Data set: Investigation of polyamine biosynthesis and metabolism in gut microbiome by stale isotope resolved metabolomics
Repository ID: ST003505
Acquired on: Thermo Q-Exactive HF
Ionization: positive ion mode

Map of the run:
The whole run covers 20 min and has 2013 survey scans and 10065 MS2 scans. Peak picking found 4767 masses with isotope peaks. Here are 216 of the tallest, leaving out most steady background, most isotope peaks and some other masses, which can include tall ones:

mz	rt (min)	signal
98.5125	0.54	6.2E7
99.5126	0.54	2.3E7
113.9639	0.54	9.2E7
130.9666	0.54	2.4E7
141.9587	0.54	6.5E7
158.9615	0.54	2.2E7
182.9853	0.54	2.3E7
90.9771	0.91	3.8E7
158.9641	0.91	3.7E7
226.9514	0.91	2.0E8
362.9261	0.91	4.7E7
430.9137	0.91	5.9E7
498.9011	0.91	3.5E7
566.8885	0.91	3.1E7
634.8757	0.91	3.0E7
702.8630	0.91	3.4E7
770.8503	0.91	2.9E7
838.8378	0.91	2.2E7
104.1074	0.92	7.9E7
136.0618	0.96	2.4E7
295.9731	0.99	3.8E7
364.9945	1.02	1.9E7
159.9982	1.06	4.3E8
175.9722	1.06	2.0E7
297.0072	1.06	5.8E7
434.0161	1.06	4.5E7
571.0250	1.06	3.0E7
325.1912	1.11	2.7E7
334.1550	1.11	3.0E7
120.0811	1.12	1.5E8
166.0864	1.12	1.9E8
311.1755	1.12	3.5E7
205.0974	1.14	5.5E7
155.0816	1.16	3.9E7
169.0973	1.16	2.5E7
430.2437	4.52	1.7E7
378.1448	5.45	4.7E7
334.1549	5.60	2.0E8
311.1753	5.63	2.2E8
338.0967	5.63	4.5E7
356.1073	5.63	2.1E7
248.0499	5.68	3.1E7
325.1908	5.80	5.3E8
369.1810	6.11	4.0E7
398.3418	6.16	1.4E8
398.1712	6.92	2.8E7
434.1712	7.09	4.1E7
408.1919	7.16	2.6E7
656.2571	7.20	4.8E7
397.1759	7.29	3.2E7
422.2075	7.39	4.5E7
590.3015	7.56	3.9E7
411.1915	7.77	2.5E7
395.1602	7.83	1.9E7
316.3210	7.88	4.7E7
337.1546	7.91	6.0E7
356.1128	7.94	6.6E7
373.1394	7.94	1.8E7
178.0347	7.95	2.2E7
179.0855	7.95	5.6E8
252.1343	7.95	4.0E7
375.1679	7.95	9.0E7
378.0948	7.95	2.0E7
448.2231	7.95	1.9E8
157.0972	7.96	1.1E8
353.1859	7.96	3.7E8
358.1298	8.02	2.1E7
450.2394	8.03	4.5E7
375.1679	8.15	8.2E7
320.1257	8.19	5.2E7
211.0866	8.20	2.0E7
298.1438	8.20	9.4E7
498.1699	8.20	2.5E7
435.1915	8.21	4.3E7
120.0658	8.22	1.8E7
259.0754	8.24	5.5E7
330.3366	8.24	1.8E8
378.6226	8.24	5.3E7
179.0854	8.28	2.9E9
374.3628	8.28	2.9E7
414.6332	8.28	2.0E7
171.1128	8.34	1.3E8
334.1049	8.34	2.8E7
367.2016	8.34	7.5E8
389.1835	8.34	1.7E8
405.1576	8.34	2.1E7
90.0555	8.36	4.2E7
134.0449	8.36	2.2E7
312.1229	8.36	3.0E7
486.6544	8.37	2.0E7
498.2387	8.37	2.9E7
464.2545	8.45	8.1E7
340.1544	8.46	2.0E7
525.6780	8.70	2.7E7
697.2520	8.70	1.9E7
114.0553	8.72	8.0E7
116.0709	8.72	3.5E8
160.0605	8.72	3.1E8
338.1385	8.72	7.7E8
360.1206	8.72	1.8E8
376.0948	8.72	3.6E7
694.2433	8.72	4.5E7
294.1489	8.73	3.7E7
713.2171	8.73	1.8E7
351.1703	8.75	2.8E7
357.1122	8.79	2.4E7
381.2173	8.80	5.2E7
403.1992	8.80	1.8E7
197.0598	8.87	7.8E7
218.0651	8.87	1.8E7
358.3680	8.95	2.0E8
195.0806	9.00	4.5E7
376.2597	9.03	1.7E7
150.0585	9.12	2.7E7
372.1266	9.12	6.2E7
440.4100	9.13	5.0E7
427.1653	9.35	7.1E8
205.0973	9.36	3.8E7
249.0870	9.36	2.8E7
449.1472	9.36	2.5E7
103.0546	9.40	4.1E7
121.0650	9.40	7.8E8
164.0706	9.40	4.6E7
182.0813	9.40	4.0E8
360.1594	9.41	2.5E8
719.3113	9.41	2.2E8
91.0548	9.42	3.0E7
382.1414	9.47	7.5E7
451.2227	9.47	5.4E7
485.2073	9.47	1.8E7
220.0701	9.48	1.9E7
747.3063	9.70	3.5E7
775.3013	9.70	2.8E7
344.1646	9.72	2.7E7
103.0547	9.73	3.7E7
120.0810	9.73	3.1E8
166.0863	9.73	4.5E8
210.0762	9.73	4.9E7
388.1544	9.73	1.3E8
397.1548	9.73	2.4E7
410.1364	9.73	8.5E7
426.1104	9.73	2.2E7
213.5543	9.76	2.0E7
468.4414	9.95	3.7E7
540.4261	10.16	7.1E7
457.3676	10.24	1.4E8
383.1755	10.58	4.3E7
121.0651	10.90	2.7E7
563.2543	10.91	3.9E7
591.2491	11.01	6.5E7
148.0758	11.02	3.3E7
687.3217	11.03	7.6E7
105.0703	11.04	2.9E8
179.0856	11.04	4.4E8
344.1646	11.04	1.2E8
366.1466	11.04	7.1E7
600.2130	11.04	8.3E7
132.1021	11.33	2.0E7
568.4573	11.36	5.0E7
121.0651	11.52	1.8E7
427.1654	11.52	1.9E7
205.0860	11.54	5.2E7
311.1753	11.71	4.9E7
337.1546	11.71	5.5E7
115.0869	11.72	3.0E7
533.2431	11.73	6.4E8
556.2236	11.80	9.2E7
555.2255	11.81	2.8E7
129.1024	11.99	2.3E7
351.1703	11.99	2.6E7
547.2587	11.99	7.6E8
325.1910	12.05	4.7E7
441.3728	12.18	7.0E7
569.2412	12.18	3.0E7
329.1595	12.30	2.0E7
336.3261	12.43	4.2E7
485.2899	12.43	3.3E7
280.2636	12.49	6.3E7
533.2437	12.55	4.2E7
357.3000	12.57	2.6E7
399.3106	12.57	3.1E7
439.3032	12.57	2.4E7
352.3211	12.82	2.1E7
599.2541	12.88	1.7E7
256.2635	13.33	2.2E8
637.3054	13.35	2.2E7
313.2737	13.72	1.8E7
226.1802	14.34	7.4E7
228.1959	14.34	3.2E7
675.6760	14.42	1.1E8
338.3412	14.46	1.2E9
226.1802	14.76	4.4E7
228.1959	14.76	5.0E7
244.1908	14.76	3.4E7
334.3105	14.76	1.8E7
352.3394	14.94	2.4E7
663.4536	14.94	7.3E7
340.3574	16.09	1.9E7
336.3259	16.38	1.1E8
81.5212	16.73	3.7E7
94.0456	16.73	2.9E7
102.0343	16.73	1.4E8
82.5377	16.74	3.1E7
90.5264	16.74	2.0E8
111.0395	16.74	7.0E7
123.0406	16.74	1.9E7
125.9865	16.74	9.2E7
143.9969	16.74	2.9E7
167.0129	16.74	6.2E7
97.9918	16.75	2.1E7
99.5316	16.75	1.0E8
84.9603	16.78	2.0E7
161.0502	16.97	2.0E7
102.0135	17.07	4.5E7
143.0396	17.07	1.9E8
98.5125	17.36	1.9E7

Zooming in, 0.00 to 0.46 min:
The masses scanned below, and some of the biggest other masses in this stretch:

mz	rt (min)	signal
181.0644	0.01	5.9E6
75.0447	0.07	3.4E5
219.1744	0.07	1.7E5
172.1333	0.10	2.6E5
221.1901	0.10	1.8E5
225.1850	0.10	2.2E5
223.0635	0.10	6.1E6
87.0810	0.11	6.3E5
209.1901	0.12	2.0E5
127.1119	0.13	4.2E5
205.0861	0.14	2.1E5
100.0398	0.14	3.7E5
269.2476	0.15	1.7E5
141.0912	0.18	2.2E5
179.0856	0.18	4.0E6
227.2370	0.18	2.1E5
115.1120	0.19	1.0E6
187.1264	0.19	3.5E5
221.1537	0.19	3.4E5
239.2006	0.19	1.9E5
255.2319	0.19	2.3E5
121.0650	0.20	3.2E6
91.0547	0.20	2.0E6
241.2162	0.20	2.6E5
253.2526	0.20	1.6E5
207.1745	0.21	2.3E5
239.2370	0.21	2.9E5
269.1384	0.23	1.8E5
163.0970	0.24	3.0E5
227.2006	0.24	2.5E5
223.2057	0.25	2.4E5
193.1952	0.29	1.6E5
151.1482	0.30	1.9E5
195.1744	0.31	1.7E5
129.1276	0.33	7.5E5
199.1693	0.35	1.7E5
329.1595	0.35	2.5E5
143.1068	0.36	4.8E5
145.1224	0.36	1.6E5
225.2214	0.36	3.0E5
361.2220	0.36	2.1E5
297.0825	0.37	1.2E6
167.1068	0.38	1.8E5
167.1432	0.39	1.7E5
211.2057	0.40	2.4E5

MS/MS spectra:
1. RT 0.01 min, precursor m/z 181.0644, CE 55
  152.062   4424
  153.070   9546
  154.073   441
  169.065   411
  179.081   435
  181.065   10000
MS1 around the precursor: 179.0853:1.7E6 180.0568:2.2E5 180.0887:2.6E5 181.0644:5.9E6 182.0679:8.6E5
Likely formula C13H8O ([M+H]+, ion C13H9O+). Estimated probability 0.83.
Annotated peaks:
  152.062: C12H8+•
  153.070: C12H9+ (loss of CO)
  181.065: C13H9O+ precursor
Candidates for C13H8O [M+H]+, with the chance of each:
  Fluorenone, O=C1c2ccccc2-c2ccccc21 0.44
  Phenalen-1-one, O=C1C=Cc2cccc3cccc1c23 0.09
  2-phenylbicyclo[4.1.0]hepta-1(6),2,4-trien-7-one, O=c1c2cccc(-c3ccccc3)c12 0.03
  not listed 0.44

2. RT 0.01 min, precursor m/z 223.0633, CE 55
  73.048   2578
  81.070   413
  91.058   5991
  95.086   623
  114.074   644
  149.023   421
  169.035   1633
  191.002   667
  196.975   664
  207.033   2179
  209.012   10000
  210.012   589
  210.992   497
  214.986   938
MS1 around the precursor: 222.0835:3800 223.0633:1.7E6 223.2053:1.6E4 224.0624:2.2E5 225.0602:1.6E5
Reads as metal adduct ion. Estimated probability 0.55.

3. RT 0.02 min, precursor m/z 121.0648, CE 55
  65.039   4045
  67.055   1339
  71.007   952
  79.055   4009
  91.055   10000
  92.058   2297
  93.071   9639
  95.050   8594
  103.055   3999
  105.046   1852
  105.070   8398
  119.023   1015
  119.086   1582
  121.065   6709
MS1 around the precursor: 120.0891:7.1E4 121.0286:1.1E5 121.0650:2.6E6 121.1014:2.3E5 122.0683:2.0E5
Ion formula C8H9O+; adduct and structure open. Estimated probability 1.00. Likely class: Benzene and substituted derivatives.
Annotated peaks:
  65.039: C5H5+ (loss of C3H4O)
  67.055: C5H7+ (loss of C3H2O)
  79.055: C6H7+ (loss of C2H2O)
  91.055: C7H7+ (loss of CH2O)
  93.071: C7H9+ (loss of CO)
  95.050: C6H7O+ (loss of C2H2)
  103.055: C8H7+ (loss of H2O)
  121.065: C8H9O+ precursor

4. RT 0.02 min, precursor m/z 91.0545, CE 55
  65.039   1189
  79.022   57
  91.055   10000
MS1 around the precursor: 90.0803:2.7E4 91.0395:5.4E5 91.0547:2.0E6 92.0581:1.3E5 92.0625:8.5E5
Ion formula C7H7+; adduct and structure open. Possibly formed in the source. Estimated probability 0.98.
Annotated peaks:
  65.039: C5H5+ (loss of C2H2)
  91.055: C7H7+ precursor

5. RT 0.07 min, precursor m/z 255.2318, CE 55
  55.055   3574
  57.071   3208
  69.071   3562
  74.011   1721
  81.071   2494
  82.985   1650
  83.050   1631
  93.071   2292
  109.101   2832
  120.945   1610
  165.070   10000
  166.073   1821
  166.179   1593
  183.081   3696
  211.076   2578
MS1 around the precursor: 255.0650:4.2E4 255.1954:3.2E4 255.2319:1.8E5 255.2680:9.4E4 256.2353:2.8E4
Ion formula C16H31O2+; adduct and structure open. This scan alone may not settle the call. Some main peaks are unassigned, so the spectrum may be mixed.

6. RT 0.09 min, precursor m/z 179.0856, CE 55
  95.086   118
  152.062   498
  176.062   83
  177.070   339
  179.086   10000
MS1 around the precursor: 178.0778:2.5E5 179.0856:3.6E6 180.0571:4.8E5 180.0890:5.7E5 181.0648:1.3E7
Ion formula C14H11+; adduct and structure open. Possibly formed in the source.

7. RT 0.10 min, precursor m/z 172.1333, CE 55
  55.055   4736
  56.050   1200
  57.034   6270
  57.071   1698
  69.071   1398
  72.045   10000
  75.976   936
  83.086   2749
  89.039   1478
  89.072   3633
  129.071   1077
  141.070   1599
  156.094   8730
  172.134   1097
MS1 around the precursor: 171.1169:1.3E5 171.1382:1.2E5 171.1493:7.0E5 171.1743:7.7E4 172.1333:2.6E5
Likely formula C9H17NO2 ([M+H]+, ion C9H18NO2+). Estimated probability 0.71.
Annotated peaks:
  55.055: C4H7+
  56.050: C3H6N+
  57.034: C3H5O+
  57.071: C4H9+
  69.071: C5H9+
  72.045: C3H6NO+
  83.086: C6H11+ (loss of C3H7NO2)
  89.039: C7H5+
  172.134: C9H18NO2+ precursor

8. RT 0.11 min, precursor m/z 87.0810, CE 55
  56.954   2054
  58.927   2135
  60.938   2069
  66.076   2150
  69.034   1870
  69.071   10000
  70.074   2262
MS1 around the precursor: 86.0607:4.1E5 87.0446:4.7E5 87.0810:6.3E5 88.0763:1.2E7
Precursor loses H2O to 69.071. Small ions: 69.071 C5H9+. No formula scored well. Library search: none.

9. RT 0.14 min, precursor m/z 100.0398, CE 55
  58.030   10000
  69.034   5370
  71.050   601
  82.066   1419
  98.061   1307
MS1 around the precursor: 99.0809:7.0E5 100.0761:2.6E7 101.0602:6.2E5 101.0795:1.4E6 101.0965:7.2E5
Tentative composition C4H6NO2+. Estimated probability 0.63. The spectrum may be mixed.
Annotated peaks:
  58.030: C2H4NO+ (loss of C2H2O)

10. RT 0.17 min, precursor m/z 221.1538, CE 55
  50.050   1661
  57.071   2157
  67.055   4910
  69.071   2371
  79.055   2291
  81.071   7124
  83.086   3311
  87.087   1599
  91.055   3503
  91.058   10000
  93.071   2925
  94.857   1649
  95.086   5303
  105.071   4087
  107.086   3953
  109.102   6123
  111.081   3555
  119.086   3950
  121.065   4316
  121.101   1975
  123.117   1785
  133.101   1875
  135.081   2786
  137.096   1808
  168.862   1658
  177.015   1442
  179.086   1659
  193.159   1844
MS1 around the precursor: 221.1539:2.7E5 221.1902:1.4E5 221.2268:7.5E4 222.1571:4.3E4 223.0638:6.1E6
Ion formula C14H21O2+; adduct and structure open. Estimated probability 0.99. The spectrum may be mixed.
Annotated peaks:
  57.071: C4H9+
  67.055: C5H7+
  69.071: C5H9+
  79.055: C6H7+
  81.071: C6H9+
  83.086: C6H11+
  91.055: C7H7+
  93.071: C7H9+
  95.086: C7H11+
  105.071: C8H9+
  107.086: C8H11+
  109.102: C8H13+
  111.081: C7H11O+
  119.086: C9H11+
  121.065: C8H9O+
  121.101: C9H13+
  123.117: C9H15+ (loss of C5H6O2)
  133.101: C10H13+ (loss of C4H8O2)
  135.081: C9H11O+ (loss of C5H10O)
  137.096: C9H13O+ (loss of C5H8O)
  193.159: C13H21O+ (loss of CO)

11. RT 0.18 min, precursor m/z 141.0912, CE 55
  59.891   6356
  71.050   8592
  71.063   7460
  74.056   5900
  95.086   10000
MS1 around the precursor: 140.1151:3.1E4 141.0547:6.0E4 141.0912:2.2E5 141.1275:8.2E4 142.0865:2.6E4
Ion formula C8H13O2+; adduct and structure open.

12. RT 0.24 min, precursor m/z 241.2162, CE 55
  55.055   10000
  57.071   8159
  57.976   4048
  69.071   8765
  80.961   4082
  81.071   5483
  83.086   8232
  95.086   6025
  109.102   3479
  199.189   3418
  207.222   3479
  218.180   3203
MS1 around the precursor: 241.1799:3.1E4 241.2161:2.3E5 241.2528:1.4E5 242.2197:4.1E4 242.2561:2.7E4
Likely formula C15H28O2 ([M+H]+, ion C15H29O2+). Estimated probability 0.73.
Annotated peaks:
  55.055: C4H7+
  57.071: C4H9+
  69.071: C5H9+
  81.071: C6H9+
  83.086: C6H11+
  95.086: C7H11+
  109.102: C8H13+
Candidates for C15H28O2 [M+H]+, with the chance of each:
  Cyclopentadecanolide, O=C1CCCCCCCCCCCCCCO1 0.28
  [(E)-tridec-4-enyl] acetate, CCCCCCCCC=CCCCOC(C)=O 0.05
  5-methyl-3-(2-methylpropyl)-6-pentan-2-yloxan-2-one, CCCC(C)C1OC(=O)C(CC(C)C)CC1C 0.04
  not listed 0.63

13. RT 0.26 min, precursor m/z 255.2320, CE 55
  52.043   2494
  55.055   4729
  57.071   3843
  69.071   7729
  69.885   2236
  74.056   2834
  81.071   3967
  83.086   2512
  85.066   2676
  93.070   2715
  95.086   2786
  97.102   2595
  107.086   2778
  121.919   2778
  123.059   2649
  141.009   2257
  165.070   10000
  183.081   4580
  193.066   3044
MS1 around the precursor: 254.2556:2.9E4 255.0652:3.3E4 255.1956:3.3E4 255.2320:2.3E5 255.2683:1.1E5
Likely formula C16H30O2 ([M+H]+, ion C16H31O2+). Estimated probability 0.85.
Annotated peaks:
  55.055: C4H7+
  57.071: C4H9+
  69.071: C5H9+
  81.071: C6H9+
  83.086: C6H11+
  85.066: C5H9O+
  93.070: C7H9+
  95.086: C7H11+
  97.102: C7H13+
  107.086: C8H11+

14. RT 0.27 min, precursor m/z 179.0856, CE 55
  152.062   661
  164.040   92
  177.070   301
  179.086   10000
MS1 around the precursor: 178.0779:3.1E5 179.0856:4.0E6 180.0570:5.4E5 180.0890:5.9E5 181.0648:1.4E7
Ion formula C14H11+; adduct and structure open. Possibly formed in the source. Estimated probability 1.00.
Annotated peaks:
  152.062: C12H8+•
  179.086: C14H11+ precursor

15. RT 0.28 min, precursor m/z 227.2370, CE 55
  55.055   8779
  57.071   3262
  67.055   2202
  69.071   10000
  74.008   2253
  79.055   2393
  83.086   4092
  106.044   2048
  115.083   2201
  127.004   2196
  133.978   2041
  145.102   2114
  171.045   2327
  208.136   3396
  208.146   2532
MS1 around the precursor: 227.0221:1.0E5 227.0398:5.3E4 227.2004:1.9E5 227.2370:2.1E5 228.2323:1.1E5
Tentative composition C15H31O+. Estimated probability 0.88. The spectrum may be mixed.
Annotated peaks:
  55.055: C4H7+
  57.071: C4H9+
  67.055: C5H7+
  69.071: C5H9+
  83.086: C6H11+

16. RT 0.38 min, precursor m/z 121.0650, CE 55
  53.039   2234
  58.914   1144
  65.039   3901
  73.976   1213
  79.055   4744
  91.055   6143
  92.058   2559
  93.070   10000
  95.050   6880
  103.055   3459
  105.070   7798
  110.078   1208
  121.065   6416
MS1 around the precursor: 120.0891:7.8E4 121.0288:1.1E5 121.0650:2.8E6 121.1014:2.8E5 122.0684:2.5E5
Ion formula C8H9O+; adduct and structure open. Estimated probability 1.00. Likely class: Benzene and substituted derivatives.
Annotated peaks:
  53.039: C4H5+ (loss of C4H4O)
  65.039: C5H5+ (loss of C3H4O)
  79.055: C6H7+ (loss of C2H2O)
  91.055: C7H7+ (loss of CH2O)
  93.070: C7H9+ (loss of CO)
  95.050: C6H7O+ (loss of C2H2)
  103.055: C8H7+ (loss of H2O)
  121.065: C8H9O+ precursor

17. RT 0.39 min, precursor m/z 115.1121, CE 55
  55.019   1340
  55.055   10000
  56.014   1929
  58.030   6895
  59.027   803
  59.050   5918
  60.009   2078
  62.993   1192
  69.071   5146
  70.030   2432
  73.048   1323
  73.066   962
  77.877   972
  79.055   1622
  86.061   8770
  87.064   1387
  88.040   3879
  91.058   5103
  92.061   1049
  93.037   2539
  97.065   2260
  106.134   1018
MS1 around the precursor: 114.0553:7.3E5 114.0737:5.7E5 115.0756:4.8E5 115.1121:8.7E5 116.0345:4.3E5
Likely formula C7H14O ([M+H]+, ion C7H15O+). Some main peaks are unassigned, so the spectrum may be mixed.

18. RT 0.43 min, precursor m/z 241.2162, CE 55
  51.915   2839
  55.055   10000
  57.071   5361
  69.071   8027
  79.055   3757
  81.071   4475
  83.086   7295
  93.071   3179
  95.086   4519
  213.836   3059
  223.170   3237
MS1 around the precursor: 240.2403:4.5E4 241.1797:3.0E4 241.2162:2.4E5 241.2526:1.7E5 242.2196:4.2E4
Likely formula C15H28O2 ([M+H]+, ion C15H29O2+). Estimated probability 0.84.
Annotated peaks:
  55.055: C4H7+
  57.071: C4H9+
  69.071: C5H9+
  79.055: C6H7+
  81.071: C6H9+
  83.086: C6H11+
  93.071: C7H9+
  95.086: C7H11+

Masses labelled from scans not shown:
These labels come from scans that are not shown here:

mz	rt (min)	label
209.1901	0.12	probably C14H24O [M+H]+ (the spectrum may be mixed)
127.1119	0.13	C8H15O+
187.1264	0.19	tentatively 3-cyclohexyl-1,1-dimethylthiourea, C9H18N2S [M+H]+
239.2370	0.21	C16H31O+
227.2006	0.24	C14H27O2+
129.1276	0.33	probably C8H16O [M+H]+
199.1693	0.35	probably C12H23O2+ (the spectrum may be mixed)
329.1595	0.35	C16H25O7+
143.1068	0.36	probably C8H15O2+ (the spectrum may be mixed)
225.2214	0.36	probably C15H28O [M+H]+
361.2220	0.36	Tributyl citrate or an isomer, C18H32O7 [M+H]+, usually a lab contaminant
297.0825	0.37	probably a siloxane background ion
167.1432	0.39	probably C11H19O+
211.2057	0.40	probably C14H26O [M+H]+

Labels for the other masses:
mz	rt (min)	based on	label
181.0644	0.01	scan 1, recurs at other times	probably C13H8O [M+H]+ (perhaps background, or a peak's tail)
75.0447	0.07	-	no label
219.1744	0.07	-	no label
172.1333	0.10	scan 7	probably C9H17NO2 [M+H]+
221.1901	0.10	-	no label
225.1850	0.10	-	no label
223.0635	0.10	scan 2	probably a metal adduct ion
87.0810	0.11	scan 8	no label
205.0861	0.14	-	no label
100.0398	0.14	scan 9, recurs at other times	tentatively C4H6NO2+ (the spectrum may be mixed) (perhaps background, or a peak's tail)
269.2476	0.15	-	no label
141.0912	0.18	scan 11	probably C8H13O2+
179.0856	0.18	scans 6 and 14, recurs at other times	probably C14H11+ (perhaps background, or a peak's tail)
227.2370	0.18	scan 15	tentatively C15H31O+ (the spectrum may be mixed)
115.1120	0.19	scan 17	probably C7H14O [M+H]+ (the spectrum may be mixed)
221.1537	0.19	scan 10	C14H21O2+ (the spectrum may be mixed)
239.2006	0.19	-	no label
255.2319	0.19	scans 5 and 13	probably C16H30O2 [M+H]+
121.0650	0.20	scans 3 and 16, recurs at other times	C8H9O+ (perhaps background, or a peak's tail)
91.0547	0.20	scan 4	probably C7H7+
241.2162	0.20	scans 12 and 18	probably C15H28O2 [M+H]+
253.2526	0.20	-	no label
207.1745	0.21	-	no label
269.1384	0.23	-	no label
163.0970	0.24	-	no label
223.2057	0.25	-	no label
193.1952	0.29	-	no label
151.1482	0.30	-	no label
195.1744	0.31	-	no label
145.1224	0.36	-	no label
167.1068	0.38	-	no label